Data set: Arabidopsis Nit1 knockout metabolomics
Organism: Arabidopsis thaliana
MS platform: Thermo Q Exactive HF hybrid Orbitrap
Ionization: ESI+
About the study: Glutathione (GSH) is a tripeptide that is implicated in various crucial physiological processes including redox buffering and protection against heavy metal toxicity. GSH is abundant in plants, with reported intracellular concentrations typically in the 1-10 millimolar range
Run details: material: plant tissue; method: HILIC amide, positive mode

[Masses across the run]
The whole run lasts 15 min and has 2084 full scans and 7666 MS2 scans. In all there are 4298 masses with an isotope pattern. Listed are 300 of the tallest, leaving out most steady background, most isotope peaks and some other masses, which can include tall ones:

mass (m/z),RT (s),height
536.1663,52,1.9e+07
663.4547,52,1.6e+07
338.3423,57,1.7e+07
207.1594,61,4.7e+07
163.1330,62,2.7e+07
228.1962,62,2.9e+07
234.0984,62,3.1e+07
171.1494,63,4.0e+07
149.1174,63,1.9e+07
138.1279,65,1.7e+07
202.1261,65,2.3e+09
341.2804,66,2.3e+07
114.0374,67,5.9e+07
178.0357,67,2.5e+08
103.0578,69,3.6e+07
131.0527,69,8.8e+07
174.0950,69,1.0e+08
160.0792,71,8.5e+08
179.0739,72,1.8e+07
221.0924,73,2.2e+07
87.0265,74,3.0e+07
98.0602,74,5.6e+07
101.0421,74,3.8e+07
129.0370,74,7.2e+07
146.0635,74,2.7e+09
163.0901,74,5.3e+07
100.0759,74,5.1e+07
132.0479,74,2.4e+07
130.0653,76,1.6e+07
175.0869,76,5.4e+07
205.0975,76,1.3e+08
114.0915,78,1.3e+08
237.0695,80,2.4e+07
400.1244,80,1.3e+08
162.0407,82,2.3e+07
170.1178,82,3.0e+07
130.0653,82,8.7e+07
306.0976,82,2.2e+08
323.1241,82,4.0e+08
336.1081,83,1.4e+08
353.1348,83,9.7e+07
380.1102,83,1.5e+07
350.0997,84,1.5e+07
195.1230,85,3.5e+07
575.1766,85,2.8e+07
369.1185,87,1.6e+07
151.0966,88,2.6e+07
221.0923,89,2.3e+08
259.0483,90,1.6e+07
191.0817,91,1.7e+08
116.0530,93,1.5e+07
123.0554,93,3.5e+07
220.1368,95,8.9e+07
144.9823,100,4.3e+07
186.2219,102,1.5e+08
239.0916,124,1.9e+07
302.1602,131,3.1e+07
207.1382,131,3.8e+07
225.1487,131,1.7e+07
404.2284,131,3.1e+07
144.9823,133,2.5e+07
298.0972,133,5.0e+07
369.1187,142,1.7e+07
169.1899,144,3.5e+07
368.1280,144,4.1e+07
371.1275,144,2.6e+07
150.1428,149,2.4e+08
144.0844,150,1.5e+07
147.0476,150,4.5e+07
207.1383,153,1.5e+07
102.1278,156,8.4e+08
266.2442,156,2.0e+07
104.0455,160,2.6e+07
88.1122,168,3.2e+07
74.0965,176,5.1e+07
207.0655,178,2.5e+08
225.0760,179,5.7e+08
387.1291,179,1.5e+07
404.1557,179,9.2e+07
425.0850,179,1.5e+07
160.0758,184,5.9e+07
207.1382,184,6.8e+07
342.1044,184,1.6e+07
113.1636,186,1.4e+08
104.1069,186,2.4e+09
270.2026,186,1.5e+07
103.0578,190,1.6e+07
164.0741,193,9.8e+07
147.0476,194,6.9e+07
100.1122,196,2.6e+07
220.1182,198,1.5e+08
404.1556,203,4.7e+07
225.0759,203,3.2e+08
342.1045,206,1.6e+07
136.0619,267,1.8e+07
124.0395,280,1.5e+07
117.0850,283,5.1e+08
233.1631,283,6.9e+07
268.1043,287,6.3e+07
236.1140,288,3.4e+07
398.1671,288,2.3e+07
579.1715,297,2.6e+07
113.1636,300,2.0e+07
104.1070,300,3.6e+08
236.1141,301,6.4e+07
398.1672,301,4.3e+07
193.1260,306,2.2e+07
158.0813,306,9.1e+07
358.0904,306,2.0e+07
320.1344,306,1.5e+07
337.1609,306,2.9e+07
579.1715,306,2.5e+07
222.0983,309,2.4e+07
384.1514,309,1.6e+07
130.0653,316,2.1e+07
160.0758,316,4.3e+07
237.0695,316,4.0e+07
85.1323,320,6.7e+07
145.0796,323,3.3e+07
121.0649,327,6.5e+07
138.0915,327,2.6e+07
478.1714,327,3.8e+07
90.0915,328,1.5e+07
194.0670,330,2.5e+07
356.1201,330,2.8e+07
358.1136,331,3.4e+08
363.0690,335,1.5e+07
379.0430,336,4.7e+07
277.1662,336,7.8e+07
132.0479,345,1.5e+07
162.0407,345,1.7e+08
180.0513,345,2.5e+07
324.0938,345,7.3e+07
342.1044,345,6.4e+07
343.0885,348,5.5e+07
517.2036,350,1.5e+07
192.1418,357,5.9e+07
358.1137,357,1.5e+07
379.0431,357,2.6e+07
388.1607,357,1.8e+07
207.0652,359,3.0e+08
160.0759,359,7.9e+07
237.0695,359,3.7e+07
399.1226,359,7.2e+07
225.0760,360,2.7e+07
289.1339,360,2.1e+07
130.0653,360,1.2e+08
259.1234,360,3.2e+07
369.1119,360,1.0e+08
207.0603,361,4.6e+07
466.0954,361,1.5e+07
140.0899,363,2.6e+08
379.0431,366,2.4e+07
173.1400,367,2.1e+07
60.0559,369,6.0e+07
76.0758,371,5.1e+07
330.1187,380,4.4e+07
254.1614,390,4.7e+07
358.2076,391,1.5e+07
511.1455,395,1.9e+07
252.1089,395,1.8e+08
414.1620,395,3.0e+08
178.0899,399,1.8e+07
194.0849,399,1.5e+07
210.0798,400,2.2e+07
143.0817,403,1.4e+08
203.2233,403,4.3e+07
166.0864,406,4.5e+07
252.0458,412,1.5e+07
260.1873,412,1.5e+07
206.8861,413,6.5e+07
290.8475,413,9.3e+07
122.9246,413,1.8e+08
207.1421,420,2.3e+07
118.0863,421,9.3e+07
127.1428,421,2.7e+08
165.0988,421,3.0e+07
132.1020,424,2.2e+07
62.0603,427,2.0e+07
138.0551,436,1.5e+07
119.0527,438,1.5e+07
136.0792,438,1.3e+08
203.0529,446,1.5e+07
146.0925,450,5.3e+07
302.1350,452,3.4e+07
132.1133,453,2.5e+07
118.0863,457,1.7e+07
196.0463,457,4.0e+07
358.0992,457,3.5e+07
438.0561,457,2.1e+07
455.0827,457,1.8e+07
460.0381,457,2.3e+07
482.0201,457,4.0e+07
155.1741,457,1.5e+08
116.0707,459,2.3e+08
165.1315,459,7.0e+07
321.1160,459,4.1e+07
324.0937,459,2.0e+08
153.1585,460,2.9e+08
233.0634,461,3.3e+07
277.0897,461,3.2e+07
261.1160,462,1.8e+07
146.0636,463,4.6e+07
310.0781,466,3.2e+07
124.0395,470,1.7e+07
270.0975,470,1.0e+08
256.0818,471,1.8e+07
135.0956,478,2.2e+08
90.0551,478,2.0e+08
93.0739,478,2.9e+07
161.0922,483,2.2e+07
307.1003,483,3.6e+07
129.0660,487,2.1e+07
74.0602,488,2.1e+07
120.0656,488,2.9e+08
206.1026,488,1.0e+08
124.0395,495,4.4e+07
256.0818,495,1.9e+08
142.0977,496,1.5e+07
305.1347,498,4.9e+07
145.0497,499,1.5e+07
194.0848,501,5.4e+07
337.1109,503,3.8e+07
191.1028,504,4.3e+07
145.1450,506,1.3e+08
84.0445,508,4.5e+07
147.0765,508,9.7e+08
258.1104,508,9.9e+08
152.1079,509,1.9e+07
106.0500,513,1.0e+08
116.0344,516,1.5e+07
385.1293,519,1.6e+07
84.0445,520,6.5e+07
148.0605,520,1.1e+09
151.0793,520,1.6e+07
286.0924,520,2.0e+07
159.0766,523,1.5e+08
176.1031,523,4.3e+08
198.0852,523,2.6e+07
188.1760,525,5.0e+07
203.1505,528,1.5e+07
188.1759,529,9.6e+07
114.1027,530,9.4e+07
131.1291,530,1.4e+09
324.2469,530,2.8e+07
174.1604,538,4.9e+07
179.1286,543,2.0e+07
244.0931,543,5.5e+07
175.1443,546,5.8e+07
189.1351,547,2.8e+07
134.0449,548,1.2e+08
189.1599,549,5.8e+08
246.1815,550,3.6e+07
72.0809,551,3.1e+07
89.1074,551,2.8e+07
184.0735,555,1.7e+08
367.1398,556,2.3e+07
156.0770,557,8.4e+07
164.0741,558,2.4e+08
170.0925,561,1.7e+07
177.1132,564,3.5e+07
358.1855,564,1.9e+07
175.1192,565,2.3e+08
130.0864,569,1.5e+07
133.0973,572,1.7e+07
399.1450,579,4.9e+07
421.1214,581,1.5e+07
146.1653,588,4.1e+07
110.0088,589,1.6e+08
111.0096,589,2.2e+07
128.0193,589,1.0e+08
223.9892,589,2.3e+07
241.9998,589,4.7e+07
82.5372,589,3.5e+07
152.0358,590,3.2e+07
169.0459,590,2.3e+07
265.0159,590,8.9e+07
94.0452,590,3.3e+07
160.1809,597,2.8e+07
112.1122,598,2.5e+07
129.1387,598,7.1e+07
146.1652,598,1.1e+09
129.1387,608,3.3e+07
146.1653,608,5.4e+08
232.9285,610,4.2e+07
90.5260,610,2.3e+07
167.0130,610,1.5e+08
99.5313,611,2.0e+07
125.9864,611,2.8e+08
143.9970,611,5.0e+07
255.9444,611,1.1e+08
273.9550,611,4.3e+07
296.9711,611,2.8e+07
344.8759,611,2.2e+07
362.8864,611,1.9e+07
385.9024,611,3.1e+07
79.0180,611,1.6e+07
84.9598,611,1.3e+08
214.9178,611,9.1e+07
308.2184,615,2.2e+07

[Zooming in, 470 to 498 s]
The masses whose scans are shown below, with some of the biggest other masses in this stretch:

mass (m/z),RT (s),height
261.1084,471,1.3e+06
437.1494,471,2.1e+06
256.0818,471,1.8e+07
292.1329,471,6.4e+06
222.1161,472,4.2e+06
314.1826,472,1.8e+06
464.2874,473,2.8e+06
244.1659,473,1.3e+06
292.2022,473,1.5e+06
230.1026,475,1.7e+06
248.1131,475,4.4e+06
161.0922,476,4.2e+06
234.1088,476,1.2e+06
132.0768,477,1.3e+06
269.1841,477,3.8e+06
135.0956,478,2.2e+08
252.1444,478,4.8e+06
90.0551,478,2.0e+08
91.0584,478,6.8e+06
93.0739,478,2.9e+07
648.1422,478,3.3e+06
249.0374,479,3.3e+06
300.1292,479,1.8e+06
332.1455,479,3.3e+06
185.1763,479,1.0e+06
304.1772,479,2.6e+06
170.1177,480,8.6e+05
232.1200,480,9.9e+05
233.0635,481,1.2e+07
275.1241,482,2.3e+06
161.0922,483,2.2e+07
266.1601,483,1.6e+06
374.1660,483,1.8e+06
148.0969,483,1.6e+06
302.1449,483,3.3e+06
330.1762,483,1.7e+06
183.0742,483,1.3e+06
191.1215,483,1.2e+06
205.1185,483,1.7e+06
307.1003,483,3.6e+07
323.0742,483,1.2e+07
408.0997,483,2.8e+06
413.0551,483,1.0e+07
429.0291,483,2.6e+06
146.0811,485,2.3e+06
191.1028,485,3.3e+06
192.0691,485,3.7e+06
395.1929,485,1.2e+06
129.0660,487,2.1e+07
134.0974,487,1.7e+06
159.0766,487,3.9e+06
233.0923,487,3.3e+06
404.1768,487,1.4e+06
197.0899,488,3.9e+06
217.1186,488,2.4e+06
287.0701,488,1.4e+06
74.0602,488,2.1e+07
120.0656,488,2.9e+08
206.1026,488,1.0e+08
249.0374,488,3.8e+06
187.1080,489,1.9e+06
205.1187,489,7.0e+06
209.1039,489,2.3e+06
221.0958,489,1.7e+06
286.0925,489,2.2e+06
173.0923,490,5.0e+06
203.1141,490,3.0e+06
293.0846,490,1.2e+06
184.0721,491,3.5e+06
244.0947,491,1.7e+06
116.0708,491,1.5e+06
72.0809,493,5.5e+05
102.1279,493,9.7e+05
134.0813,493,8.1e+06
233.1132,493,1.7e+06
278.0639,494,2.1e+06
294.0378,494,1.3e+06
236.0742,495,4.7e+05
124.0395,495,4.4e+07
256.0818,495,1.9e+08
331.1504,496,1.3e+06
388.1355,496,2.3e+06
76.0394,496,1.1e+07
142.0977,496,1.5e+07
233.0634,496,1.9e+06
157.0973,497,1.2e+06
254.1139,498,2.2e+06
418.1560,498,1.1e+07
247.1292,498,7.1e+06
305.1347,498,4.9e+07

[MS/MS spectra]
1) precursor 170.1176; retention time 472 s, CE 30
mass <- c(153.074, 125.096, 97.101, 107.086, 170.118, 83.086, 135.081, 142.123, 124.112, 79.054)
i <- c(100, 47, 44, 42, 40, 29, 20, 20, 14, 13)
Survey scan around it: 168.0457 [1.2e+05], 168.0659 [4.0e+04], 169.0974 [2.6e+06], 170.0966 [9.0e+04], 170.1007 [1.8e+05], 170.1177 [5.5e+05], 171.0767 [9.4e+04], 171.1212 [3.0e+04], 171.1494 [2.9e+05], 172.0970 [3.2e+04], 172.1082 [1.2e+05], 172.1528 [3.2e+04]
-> Composition C9H16NO2+; not identified further. (p = 1.00).
Annotated peaks: 170.118 = precursor | 142.123 = C8H16NO+ (loss of CO) | 135.081 = C9H11O+ (loss of H2O + NH3) | 125.096 = C8H13O+ (loss of CH3NO) | 124.112 = C8H14N+ (loss of CH2O2) | 107.086 = C8H11+ (loss of CH5NO2) | 97.101 = C7H13+ (loss of C2H3NO2) | 83.086 = C6H11+ (loss of C3H5NO2) | 79.054 = C6H7+ (loss of C3H9NO2)

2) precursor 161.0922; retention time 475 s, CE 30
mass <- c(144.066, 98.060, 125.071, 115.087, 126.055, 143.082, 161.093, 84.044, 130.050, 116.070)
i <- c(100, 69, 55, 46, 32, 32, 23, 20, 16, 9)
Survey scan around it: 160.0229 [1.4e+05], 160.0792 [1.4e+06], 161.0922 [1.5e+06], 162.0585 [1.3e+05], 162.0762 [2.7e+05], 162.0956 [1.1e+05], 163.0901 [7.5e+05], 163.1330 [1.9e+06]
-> Level 3: related to the [M+H]+ ion of Glutamine, N-ethyl-, CCNC(CCC(N)=O)C(=O)O, with -CH2 (-14.0157 Da). 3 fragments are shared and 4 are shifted. That gives C6H12N2O3 ([M+H]+). The formula is firmer than the structure.
Annotated peaks: 161.093 = precursor | 144.066 = C6H10NO3+ (loss of NH3) | 130.050 = C5H8NO3+ (loss of CH5N) | 116.070 = C5H10NO2+ (loss of CH3NO) | 115.087 = C5H11N2O+ (loss of CH2O2) | 98.060 = C5H8NO+ (loss of CH5NO2) | 84.044 = C4H6NO+ (loss of C2H7NO2)

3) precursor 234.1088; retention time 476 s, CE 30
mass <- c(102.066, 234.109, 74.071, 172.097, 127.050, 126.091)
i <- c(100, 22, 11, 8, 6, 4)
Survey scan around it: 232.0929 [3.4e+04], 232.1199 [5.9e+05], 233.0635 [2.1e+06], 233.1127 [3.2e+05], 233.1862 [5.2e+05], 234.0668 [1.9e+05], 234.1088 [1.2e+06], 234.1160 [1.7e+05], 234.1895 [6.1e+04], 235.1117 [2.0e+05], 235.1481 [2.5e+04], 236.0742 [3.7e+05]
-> Likely formula C8H15N3O5 ([M+H]+, ion C8H16N3O5+). (p = 0.92).
Annotated peaks: 234.109 = precursor | 127.050 = C5H7N2O2+ | 126.091 = C7H12NO+ | 102.066 = C3H8N3O+

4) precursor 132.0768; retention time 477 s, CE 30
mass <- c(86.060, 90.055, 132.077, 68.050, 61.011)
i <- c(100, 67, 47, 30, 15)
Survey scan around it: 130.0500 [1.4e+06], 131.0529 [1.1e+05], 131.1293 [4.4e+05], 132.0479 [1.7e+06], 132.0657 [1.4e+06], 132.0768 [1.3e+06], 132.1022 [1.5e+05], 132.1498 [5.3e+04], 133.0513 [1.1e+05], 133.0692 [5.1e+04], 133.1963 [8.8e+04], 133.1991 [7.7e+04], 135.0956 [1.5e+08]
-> Neutral formula C4H9N3O2 ([M+H]+); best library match Creatine, SMILES CN(CC(=O)O)C(=N)N. (Carboxylic acids and derivatives).
Annotated peaks: 132.077 = precursor | 90.055 = C3H8NO2+ (loss of CH2N2)

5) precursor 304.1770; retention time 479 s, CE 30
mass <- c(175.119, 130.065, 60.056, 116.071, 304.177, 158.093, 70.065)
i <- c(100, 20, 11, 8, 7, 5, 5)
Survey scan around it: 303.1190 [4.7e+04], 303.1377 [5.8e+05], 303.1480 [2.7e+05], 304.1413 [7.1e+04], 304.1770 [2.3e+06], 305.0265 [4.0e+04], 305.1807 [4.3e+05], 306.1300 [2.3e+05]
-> Tentatively NC(N)=NCCCC(NCc1c[nH]c2ccccc12)C(=O)O (C15H21N5O2, [M+H]+). (p = 0.57). Likely class: Carboxylic acids and derivatives.
Ranked candidates for C15H21N5O2 [M+H]+: NC(N)=NCCCC(NCc1c[nH]c2ccccc12)C(=O)O: 0.57 | something else: 0.43
Annotated peaks: 304.177 = precursor | 175.119 = C6H15N4O2+ | 158.093 = C6H12N3O2+ | 130.065 = C9H8N+ | 116.071 = C5H10NO2+ | 70.065 = C4H8N+

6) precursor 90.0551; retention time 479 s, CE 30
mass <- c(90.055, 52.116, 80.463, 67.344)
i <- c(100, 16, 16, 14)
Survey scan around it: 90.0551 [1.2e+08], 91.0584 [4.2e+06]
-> Ion formula probably C3H8NO2+. A better scan would help confirm this.

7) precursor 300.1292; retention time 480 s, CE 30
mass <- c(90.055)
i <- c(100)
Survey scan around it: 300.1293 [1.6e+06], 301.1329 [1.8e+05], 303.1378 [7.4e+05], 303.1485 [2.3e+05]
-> Ion formula probably C10H22NO9+. (p = 0.60).
Annotated peaks: 90.055 = C3H8NO2+

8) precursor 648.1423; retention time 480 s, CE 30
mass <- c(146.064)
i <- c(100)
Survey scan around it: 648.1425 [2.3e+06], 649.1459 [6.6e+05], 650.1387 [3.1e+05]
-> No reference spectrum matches. Ranked ion formulas (unconfirmed): C20H35NNaO19S+, score 0.87. Top candidate: [M+Na]+ of C20H35NO19S.

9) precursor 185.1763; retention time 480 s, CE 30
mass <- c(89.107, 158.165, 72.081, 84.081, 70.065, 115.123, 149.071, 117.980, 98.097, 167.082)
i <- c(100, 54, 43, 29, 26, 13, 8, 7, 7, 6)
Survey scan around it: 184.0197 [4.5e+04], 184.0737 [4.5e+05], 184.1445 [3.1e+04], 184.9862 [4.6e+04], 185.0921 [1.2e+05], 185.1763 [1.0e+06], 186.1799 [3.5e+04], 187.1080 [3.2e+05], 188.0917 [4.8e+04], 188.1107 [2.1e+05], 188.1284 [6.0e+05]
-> Likely formula C9H20N4 ([M+H]+, ion C9H21N4+). (p = 0.89). Likely class: Organonitrogen compounds.
Annotated peaks: 158.165 = C8H20N3+ (loss of HCN) | 115.123 = C6H15N2+ (loss of C3H6N2) | 98.097 = C6H12N+ (loss of C3H9N3) | 89.107 = C4H13N2+ (loss of C5H8N2) | 84.081 = C5H10N+ | 72.081 = C4H10N+ | 70.065 = C4H8N+

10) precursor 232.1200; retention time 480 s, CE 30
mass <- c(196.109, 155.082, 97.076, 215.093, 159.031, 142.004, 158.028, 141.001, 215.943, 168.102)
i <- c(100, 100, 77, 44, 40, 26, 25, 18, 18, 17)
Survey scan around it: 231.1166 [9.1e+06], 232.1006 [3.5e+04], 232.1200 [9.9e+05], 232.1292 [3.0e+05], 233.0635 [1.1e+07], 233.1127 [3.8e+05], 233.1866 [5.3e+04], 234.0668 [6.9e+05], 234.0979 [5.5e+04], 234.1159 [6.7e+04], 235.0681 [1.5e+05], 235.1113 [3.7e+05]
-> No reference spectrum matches. Formula: undetermined. Losses from the precursor: NH3 to 215.093. Fragments with one fitting formula: 155.082 C7H11N2O2+, 97.076 C5H9N2+.

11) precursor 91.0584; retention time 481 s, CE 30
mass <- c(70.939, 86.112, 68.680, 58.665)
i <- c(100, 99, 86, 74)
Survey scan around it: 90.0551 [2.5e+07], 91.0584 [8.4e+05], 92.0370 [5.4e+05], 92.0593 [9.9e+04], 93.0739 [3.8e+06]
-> Ion formula probably C3H8NO2+. What was isolated is the M+1 isotope of that ion.

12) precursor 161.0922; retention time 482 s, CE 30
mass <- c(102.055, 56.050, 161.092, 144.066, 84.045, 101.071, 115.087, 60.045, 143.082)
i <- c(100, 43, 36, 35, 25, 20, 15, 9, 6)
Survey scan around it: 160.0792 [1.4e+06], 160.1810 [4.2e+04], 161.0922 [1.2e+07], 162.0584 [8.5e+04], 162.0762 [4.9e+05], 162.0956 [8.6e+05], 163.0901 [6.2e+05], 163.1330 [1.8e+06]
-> Tentatively 4-Acetamido-2-aminobutanoic acid, CC(=O)NCCC(N)C(=O)O (C6H12N2O3, [M+H]+). (p = 0.63). Likely class: Carboxylic acids and derivatives.
Ranked candidates for C6H12N2O3 [M+H]+: 4-Acetamido-2-aminobutanoic acid, CC(=O)NCCC(N)C(=O)O: 0.63 | 2-acetamido-4-aminobutanoic acid, CC(=O)NC(CCN)C(=O)O: 0.08 | something else: 0.29
Annotated peaks: 161.092 = precursor | 144.066 = C6H10NO3+ (loss of NH3) | 143.082 = C6H11N2O2+ (loss of H2O) | 115.087 = C5H11N2O+ (loss of CH2O2) | 102.055 = C4H8NO2+ (loss of C2H5NO) | 101.071 = C4H9N2O+ (loss of C2H4O2) | 84.045 = C4H6NO+ (loss of C2H7NO2) | 60.045 = C2H6NO+ | 56.050 = C3H6N+

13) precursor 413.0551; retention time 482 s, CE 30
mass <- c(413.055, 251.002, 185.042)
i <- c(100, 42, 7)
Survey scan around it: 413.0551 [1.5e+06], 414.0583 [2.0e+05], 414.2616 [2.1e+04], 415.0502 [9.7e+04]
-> Tentatively OCC1OC(SSC2OC(CO)C(O)C(O)C2O)C(O)C(O)C1O (C12H22O10S2, [M+Na]+). (p = 0.51).
Ranked candidates for C12H22O10S2 [M+Na]+: OCC1OC(SSC2OC(CO)C(O)C(O)C2O)C(O)C(O)C1O: 0.51 | OCC(O)C1OC(SSC2OC(C(O)CO)C(O)C2O)C(O)C1O: 0.09 | something else: 0.40
Annotated peaks: 413.055 = precursor | 251.002 = C6H12NaO5S2+

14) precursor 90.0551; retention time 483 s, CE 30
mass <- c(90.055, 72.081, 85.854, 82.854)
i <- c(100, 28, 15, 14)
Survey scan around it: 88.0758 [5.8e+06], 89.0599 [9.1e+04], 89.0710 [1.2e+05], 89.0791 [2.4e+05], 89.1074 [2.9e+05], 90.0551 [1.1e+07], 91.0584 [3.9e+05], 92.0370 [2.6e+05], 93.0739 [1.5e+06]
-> Composition C3H8NO2+; not identified further. A better scan would help confirm this.

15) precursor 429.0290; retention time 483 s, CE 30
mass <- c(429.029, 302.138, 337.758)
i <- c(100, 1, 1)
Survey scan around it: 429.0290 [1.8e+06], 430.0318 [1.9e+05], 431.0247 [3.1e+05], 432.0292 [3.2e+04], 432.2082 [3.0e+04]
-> Comes out with scan 13, and together they fit one molecule, C12H22O10S2, as [M+Na]+ there and [M+K]+ here. So this ion is probably C12H22KO10S2+.

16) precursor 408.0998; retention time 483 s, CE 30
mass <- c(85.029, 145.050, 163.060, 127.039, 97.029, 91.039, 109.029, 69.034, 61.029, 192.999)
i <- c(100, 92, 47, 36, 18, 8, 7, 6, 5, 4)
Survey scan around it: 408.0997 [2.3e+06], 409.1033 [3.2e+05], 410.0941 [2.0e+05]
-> Elutes with scan 13, and together they fit one molecule, C12H22O10S2, as [M+Na]+ there and [M+NH4]+ here. That would make the ion C12H26NO10S2+.
Ranked candidates for C12H22O10S2 [M+NH4]+: OCC1OC(SSC2OC(CO)C(O)C(O)C2O)C(O)C(O)C1O: 0.34 | OCC1OC(OC2C(CO)OC(SS)C(O)C2O)C(O)C(O)C1O (in silico): 0.04 | OCC1OC(OC2C(SS)OC(CO)C(O)C2O)C(O)C(O)C1O (in silico): 0.03 | something else: 0.59
Annotated peaks: 145.050 = C6H9O4+ | 127.039 = C6H7O3+ | 109.029 = C6H5O2+ | 97.029 = C5H5O2+ | 91.039 = C3H7O3+ | 85.029 = C4H5O2+ | 69.034 = C4H5O+ | 61.029 = C2H5O2+

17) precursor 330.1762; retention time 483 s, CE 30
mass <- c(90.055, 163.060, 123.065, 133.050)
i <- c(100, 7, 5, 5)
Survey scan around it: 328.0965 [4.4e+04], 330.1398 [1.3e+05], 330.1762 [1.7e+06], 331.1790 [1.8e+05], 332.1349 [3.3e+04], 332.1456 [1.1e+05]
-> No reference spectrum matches. Ranked ion formulas (unconfirmed): C12H28NO9+, score 0.86. Assuming C12H28NO9+: assigned product ions: 163.060 C6H11O5+, 133.050 C5H9O4+, 123.065 C4H11O4+.

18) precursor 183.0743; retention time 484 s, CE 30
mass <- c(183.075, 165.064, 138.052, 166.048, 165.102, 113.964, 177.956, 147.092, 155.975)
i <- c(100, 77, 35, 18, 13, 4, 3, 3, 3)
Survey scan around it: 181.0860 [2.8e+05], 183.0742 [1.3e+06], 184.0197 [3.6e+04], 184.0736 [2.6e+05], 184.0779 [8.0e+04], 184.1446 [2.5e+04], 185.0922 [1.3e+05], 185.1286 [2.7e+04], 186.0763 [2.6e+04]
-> Elutes with scan 12, and together they fit one molecule, C6H12N2O3, as [M+H]+ there and [M+Na]+ here. So this ion is probably C6H12N2NaO3+.
Ranked candidates for C6H12N2O3 [M+Na]+: 4-Acetamido-2-aminobutanoic acid, CC(=O)NCCC(N)C(=O)O: 0.18 | Homoglutamine, NC(=O)CCCC(N)C(=O)O: 0.08 | something else: 0.74
Annotated peaks: 183.075 = precursor | 166.048 = C6H9NNaO3+ (loss of NH3) | 165.064 = C6H10N2NaO2+ (loss of H2O) | 138.052 = C5H9NNaO2+ (loss of CH3NO)

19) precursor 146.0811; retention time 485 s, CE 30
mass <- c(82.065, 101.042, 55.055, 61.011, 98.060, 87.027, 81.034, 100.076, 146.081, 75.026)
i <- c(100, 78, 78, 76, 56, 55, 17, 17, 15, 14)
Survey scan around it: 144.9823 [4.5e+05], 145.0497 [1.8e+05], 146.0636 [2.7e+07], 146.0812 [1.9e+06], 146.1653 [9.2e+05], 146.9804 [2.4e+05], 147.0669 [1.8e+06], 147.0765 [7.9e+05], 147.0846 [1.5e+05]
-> [M+H]+ of C6H11NO3; a weak lead is N-Isobutyrylglycine, CC(C)C(=O)NCC(=O)O or something close to it. (p = 0.66) The spectrum may be mixed.
Ranked candidates for C6H11NO3 [M+H]+: N-Isobutyrylglycine, CC(C)C(=O)NCC(=O)O: 0.21 | O=C(O)C1CCC(O)CN1: 0.04 | something else: 0.75
Annotated peaks: 146.081 = precursor | 100.076 = C5H10NO+ (loss of CH2O2) | 98.060 = C5H8NO+ (loss of CH4O2) | 82.065 = C5H8N+ (loss of CH2O2 + H2O) | 81.034 = C5H5O+ | 55.055 = C4H7+ (loss of C2H5NO3)

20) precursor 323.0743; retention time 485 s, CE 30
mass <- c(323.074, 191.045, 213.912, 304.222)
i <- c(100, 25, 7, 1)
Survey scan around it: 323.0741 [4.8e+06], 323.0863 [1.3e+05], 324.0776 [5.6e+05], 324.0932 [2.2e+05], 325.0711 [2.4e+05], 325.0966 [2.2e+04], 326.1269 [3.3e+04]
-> Composition C10H20KO9+; not identified further. Another ion of the same compound would help confirm this.

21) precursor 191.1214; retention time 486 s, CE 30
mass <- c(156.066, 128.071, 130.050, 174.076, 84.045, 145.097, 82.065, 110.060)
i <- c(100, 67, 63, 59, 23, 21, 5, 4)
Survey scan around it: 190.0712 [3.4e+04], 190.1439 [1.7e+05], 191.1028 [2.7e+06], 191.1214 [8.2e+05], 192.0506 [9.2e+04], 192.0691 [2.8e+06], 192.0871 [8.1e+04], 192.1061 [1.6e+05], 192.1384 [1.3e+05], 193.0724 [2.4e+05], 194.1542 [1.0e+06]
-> Ion formula probably C8H19N2OS+. A better scan would help confirm this. Much of the strong signal is not assigned to this ion. The spectrum may be mixed.

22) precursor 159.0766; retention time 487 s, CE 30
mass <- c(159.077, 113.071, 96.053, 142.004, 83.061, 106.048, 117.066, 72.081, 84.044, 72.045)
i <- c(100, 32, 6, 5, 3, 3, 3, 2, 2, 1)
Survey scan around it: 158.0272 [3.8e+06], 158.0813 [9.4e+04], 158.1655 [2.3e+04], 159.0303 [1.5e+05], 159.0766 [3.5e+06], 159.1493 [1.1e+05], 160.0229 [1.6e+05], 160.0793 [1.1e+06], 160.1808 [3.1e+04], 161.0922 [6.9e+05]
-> [M+H]+ of C6H10N2O3. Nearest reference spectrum 5-hydroxyectoine, CC1=NC(C(=O)O)C(O)CN1; the fit is partial, so an isomer is as likely. (Organic acids and derivatives > Carboxylic acids and derivatives).
Annotated peaks: 159.077 = precursor | 117.066 = C4H9N2O2+ (loss of C2H2O) | 113.071 = C5H9N2O+ (loss of CH2O2) | 84.044 = C4H6NO+ (loss of C2H5NO2) | 83.061 = C4H7N2+ (loss of C2H4O3) | 72.045 = C3H6NO+ (loss of C3H5NO2)

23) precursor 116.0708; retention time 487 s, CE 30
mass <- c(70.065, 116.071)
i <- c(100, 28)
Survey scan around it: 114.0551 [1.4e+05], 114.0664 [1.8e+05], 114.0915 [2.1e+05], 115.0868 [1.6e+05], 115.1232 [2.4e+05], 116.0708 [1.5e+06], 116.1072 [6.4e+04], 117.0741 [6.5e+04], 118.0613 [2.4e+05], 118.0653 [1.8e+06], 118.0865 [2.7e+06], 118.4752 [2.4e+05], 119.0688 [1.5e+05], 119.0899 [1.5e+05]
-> Best structure, with high confidence: Proline, O=C(O)C1CCCN1 (C5H9NO2, [M+H]+). (p = 0.90). Likely class: Carboxylic acids and derivatives. A better scan would help confirm this.
Ranked candidates for C5H9NO2 [M+H]+: Proline, O=C(O)C1CCCN1: 0.90 | something else: 0.10
Annotated peaks: 116.071 = precursor | 70.065 = C4H8N+ pyrrolinium (proline/pyrrolidine immonium)

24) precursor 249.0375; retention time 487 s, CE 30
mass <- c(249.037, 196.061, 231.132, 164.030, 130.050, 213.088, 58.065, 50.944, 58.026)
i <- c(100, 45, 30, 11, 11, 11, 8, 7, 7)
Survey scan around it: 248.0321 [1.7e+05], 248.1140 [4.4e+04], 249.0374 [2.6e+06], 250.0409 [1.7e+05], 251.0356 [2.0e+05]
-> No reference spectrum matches. Formula: undetermined. Fragments with one fitting formula: 130.050 C5H8NO3+, 58.065 C3H8N+.

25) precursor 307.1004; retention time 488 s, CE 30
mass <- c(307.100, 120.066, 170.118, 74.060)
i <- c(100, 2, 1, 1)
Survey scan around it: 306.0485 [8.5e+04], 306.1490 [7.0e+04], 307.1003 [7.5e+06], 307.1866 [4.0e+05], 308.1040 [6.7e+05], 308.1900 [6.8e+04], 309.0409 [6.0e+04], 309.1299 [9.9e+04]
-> Appears at about the same time as scan 20, and the two masses fit one molecule, C10H20O9, as [M+K]+ there and [M+Na]+ here. The ion is then C10H20NaO9+.

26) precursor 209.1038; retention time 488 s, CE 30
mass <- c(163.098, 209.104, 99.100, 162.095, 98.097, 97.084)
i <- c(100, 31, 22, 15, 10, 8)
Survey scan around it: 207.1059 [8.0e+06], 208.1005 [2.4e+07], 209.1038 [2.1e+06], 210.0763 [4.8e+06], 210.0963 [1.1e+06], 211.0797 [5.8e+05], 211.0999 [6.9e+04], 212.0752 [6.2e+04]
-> Composition C8H18NO3S+; not identified further. What was isolated is the M+1 isotope of that ion.

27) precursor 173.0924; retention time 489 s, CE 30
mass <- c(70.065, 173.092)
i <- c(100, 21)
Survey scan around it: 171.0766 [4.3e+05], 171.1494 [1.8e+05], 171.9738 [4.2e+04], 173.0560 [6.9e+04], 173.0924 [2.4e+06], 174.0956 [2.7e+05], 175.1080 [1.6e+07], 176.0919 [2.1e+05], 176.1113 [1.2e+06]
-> [M+H]+ of C7H12N2O3; a weak lead is H-pro-gly-oh, O=C(O)CNC(=O)C1CCCN1 or something close to it. (p = 0.61). Likely class: Carboxylic acids and derivatives.
Annotated peaks: 173.092 = precursor | 70.065 = C4H8N+

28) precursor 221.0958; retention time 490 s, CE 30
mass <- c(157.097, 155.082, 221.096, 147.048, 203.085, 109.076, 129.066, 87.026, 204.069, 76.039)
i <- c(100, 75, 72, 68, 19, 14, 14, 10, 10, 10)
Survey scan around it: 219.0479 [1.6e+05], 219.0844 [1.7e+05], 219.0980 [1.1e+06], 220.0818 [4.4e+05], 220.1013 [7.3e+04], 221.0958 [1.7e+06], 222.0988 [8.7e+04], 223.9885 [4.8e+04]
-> Likely formula C8H16N2O3S ([M+H]+, ion C8H17N2O3S+). (p = 0.87).
Annotated peaks: 221.096 = precursor | 204.069 = C8H14NO3S+ (loss of NH3) | 203.085 = C8H15N2O2S+ (loss of H2O) | 157.097 = C7H13N2O2+ (loss of CH4OS) | 155.082 = C7H11N2O2+ | 147.048 = C6H11O2S+ (loss of C2H6N2O) | 129.066 = C5H9N2O2+ (loss of C3H8OS) | 109.076 = C6H9N2+ | 87.026 = C4H7S+ | 76.039 = C2H6NO2+

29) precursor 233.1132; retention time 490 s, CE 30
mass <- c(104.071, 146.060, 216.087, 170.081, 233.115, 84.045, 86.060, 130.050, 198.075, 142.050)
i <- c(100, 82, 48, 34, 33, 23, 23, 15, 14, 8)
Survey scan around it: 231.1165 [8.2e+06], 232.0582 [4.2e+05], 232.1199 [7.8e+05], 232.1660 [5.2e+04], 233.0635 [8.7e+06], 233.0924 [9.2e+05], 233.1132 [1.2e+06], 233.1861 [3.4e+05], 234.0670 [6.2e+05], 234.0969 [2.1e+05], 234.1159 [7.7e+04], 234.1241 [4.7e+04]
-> Likely formula C9H16N2O5 ([M+H]+, ion C9H17N2O5+). (p = 0.97). Likely class: Carboxylic acids and derivatives.
Ranked candidates for C9H16N2O5 [M+H]+: gamma-Glutamyl-GABA, NC(CCC(=O)NCCCC(=O)O)C(=O)O: 0.34 | something else: 0.66
Annotated peaks: 233.115 = precursor | 216.087 = C9H14NO5+ (loss of NH3) | 198.075 = C9H12NO4+ (loss of H2O + NH3) | 170.081 = C8H12NO3+ (loss of CH5NO2) | 142.050 = C6H8NO3+ (loss of C3H9NO2) | 130.050 = C5H8NO3+ | 104.071 = C4H10NO2+ | 86.060 = C4H8NO+ | 84.045 = C4H6NO+

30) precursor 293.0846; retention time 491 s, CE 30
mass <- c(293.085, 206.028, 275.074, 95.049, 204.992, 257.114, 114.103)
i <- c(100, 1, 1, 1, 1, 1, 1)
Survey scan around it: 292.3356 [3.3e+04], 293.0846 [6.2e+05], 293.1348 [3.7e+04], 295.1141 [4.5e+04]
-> Ion formula probably C9H18NaO9+. A better scan would help confirm this.

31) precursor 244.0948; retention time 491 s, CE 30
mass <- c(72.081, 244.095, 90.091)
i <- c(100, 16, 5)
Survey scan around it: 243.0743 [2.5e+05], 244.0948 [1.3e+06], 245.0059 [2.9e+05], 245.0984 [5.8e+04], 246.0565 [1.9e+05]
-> Tentatively CN(C)CCOP(=O)(O)OCC(O)CO (C7H18NO6P, [M+H]+). (p = 0.53). Likely class: Organic phosphoric acids and derivatives.
Ranked candidates for C7H18NO6P [M+H]+: CN(C)CCOP(=O)(O)OCC(O)CO: 0.53 | something else: 0.47
Annotated peaks: 244.095 = precursor | 90.091 = C4H12NO+ | 72.081 = C4H10N+

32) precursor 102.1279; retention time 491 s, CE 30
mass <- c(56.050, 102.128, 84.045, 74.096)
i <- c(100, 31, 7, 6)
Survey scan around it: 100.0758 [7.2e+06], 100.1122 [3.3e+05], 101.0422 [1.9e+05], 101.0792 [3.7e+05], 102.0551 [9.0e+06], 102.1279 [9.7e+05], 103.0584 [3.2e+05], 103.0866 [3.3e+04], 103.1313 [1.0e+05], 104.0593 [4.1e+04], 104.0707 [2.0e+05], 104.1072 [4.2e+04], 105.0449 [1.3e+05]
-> Composition C6H16N+; not identified further. The spectrum may be mixed.

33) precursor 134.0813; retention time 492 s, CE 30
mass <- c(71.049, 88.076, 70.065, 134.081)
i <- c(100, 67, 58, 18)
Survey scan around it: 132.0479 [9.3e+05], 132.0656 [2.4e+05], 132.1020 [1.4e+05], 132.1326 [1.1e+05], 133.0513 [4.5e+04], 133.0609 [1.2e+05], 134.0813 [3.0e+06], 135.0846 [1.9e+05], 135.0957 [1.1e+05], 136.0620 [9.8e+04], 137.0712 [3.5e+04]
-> Likely NC(CCCO)C(=O)O (C5H11NO3, [M+H]+). (p = 0.74). Likely class: Carboxylic acids and derivatives.
Ranked candidates for C5H11NO3 [M+H]+: NC(CCCO)C(=O)O: 0.74 | something else: 0.26
Annotated peaks: 134.081 = precursor | 88.076 = C4H10NO+ (loss of CH2O2) | 71.049 = C4H7O+ (loss of CH5NO2) | 70.065 = C4H8N+ (loss of CH2O2 + H2O)

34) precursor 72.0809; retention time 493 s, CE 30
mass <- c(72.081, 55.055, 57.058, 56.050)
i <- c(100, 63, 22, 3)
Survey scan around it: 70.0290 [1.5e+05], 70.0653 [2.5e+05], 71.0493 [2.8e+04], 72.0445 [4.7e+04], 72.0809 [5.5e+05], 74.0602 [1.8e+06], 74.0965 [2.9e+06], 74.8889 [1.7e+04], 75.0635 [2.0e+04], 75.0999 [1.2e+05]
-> Composition C4H10N+; not identified further. Possibly formed in the source. (p = 1.00).
Annotated peaks: 72.081 = precursor | 56.050 = C3H6N+ (loss of CH4) | 55.055 = C4H7+ (loss of NH3)

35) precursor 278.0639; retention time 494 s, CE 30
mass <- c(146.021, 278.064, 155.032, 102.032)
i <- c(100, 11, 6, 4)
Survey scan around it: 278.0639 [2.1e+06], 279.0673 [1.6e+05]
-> Likely formula C11H13NO6 ([M+Na]+, ion C11H13NNaO6+). (p = 0.97).
Ranked candidates for C11H13NO6 [M+Na]+: ribosylnicotinic acid, O=C([O-])c1ccc[n+](C2OC(CO)C(O)C2O)c1: 0.12 | O=C(OC1OCC(O)C(O)C1O)c1ccccn1 (in silico): 0.11 | O=C(OC1OC(CO)C(O)C1O)c1cccnc1: 0.06 | O=C([O-])c1ccc[n+](C2OCC(O)C(O)C2O)c1: 0.06 | something else: 0.65
Annotated peaks: 278.064 = precursor | 155.032 = C5H8NaO4+ | 146.021 = C6H5NNaO2+ | 102.032 = C5H5NNa+

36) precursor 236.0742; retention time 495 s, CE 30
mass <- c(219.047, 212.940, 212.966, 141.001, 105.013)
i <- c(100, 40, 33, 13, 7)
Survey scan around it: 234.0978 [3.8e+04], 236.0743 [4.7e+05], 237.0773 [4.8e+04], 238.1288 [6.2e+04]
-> Likely Diphenylsulfone, O=S(=O)(c1ccccc1)c1ccccc1 (C12H10O2S, [M+NH4]+). (p = 0.89). Likely class: Benzene and substituted derivatives. A better scan would help confirm this.
Ranked candidates for C12H10O2S [M+NH4]+: Diphenylsulfone, O=S(=O)(c1ccccc1)c1ccccc1: 0.89 | something else: 0.11
Annotated peaks: 219.047 = C12H11O2S+ (loss of NH3) | 141.001 = C6H5O2S+ (loss of C6H9N)

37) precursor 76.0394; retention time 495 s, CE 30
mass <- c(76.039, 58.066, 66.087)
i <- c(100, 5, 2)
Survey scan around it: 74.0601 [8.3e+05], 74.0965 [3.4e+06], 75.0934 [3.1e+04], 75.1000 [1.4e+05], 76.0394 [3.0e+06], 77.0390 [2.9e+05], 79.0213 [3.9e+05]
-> Ion formula probably C2H6NO2+. A better scan would help confirm this.

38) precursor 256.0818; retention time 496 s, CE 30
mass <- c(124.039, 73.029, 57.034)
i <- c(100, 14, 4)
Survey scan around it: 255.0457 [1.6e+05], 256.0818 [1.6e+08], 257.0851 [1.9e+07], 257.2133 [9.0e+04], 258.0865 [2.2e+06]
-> Appears at about the same time as scan 35, and the two masses fit one molecule, C11H13NO6, as [M+Na]+ there and [M+H]+ here. From this scan alone: Likely ribosylnicotinic acid, O=C([O-])c1ccc[n+](C2OC(CO)C(O)C2O)c1 (C11H14NO6, [M]+). (p = 0.82). Likely class: Organooxygen compounds.
Ranked candidates for C11H13NO6 [M]+: ribosylnicotinic acid, O=C([O-])c1ccc[n+](C2OC(CO)C(O)C2O)c1: 0.82 | something else: 0.18
Annotated peaks: 124.039 = C6H6NO2+ | 73.029 = C3H5O2+ | 57.034 = C3H5O+

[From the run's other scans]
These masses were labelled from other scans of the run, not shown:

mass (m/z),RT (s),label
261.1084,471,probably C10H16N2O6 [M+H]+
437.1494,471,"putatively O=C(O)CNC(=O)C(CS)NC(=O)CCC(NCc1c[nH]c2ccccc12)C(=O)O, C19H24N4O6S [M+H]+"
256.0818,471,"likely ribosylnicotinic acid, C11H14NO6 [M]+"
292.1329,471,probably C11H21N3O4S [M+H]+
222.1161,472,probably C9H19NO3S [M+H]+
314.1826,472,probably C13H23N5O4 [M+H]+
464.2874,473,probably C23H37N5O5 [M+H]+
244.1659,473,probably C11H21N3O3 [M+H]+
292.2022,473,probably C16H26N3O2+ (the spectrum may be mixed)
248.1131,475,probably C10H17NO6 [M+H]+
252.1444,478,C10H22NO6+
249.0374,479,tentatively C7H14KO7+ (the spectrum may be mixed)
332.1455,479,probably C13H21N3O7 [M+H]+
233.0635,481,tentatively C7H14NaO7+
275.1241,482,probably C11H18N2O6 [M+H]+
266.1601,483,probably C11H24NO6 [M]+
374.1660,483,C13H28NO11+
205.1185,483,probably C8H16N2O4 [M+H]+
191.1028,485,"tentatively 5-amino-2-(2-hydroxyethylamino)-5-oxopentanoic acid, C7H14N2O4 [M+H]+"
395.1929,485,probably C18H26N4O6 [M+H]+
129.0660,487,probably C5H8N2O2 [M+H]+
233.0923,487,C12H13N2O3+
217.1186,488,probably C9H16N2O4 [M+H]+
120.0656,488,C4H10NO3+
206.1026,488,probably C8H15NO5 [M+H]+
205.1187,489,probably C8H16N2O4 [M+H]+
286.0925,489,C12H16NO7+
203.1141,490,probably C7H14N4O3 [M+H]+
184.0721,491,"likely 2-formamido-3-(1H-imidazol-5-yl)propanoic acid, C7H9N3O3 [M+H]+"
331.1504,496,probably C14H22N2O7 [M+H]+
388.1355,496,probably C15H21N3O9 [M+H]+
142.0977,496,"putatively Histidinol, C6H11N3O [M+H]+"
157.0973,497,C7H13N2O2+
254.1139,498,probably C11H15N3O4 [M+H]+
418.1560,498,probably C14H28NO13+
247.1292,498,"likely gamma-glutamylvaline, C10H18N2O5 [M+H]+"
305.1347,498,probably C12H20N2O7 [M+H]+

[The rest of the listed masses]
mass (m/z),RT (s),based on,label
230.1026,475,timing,probably [M+H-H2O]+ of the molecule that gives 248.1131 (C10H17NO6)
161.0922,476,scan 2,probably C6H12N2O3 [M+H]+
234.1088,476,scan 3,probably C8H15N3O5 [M+H]+
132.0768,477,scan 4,"putatively Creatine, C4H9N3O2 [M+H]+"
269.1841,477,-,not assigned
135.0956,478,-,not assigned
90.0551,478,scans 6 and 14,tentatively C3H8NO2+
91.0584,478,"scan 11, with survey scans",probably an isotope peak of 90.0551
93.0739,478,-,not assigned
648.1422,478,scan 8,not assigned
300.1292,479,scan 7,tentatively C10H22NO9+
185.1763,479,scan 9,probably C9H20N4 [M+H]+
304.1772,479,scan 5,"tentatively NC(N)=NCCCC(NCc1c[nH]c2ccccc12)C(=O)O, C15H21N5O2 [M+H]+"
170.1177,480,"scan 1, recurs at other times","C9H16NO2+ (perhaps background, or a peak's tail)"
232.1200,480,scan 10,not assigned
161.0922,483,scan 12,"tentatively 4-Acetamido-2-aminobutanoic acid, C6H12N2O3 [M+H]+"
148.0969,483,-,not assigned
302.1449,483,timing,probably [M+NH4]+ of the molecule that gives 307.1003 (C10H20O9)
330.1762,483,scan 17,not assigned
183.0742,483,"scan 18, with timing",probably [M+Na]+ of the molecule that gives 161.0922 (tentatively 4-Acetamido-2-aminobutanoic acid)
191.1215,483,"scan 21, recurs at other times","tentatively C8H19N2OS+ (the spectrum may be mixed) (perhaps background, or a peak's tail)"
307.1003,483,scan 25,"probably C10H20NaO9+, which with 302.1449 and 323.0742 fits [M+Na]+ of C10H20O9"
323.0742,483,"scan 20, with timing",probably [M+K]+ of the molecule that gives 307.1003 (C10H20O9)
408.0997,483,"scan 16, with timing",probably [M+NH4]+ of the molecule that gives 413.0551 (tentatively OCC1OC(SSC2OC(CO)C(O)C(O)C2O)C(O)C(O)C1O)
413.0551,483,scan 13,"tentatively OCC1OC(SSC2OC(CO)C(O)C(O)C2O)C(O)C(O)C1O, C12H22O10S2 [M+Na]+"
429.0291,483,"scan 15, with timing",probably [M+K]+ of the molecule that gives 413.0551 (tentatively OCC1OC(SSC2OC(CO)C(O)C(O)C2O)C(O)C(O)C1O)
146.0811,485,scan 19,"tentatively N-Isobutyrylglycine or an isomer, C6H11NO3 [M+H]+ (the spectrum may be mixed)"
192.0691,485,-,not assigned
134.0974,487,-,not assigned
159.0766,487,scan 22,"tentatively 5-hydroxyectoine or an isomer, C6H10N2O3 [M+H]+"
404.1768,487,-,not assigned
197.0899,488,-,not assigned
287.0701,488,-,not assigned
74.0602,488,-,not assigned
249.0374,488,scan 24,not assigned
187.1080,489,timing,probably [M+H-H2O]+ of the molecule that gives 205.1187 (C8H16N2O4)
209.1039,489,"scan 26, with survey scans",probably an isotope peak of 206.1026
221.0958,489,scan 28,probably C8H16N2O3S [M+H]+
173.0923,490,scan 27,"tentatively H-pro-gly-oh or an isomer, C7H12N2O3 [M+H]+"
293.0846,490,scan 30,tentatively C9H18NaO9+
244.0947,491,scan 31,"tentatively CN(C)CCOP(=O)(O)OCC(O)CO, C7H18NO6P [M+H]+"
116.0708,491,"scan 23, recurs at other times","likely Proline, C5H9NO2 [M+H]+ (perhaps background, or a peak's tail)"
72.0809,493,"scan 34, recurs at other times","C4H10N+ (perhaps background, or a peak's tail)"
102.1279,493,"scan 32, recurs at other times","probably C6H16N+ (the spectrum may be mixed) (perhaps background, or a peak's tail)"
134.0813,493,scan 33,"likely NC(CCCO)C(=O)O, C5H11NO3 [M+H]+"
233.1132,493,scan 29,probably C9H16N2O5 [M+H]+
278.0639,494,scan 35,probably C11H13NO6 [M+Na]+
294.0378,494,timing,probably [M+K]+ of the molecule that gives 278.0639 (C11H13NO6)
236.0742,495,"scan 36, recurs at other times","likely Diphenylsulfone, C12H10O2S [M+NH4]+, usually a lab contaminant (perhaps background, or a peak's tail)"
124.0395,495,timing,probably an in-source fragment of the molecule that gives 256.0818 (likely ribosylnicotinic acid)
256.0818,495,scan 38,"likely ribosylnicotinic acid, C11H14NO6 [M]+"
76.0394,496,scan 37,tentatively C2H6NO2+
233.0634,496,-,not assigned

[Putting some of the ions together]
- At 475 s, 2 masses probably come from one molecule, C10H17NO6: 248.1131 [M+H]+ and 230.1026 [M+H-H2O]+.
- At 483 s, 2 masses probably come from one molecule, tentatively 4-Acetamido-2-aminobutanoic acid (C6H12N2O3): 161.0922 [M+H]+ and 183.0742 [M+Na]+.
- At 483 s, 3 masses probably come from one molecule, tentatively OCC1OC(SSC2OC(CO)C(O)C(O)C2O)C(O)C(O)C1O (C12H22O10S2): 413.0551 [M+Na]+, 408.0997 [M+NH4]+ and 429.0291 [M+K]+.
- At 483 s, 3 masses probably come from one molecule, C10H20O9: 307.1003 [M+Na]+, 302.1449 [M+NH4]+ and 323.0742 [M+K]+.
- At 489 s, 2 masses probably come from one molecule, C8H16N2O4: 205.1187 [M+H]+ and 187.1080 [M+H-H2O]+.
- At 494 s, 2 masses probably come from one molecule, C11H13NO6: 278.0639 [M+Na]+ and 294.0378 [M+K]+.
- At 495 s, 2 masses probably come from one molecule, likely ribosylnicotinic acid (C11H14NO6): 256.0818 [M]+ and 124.0395 fragment.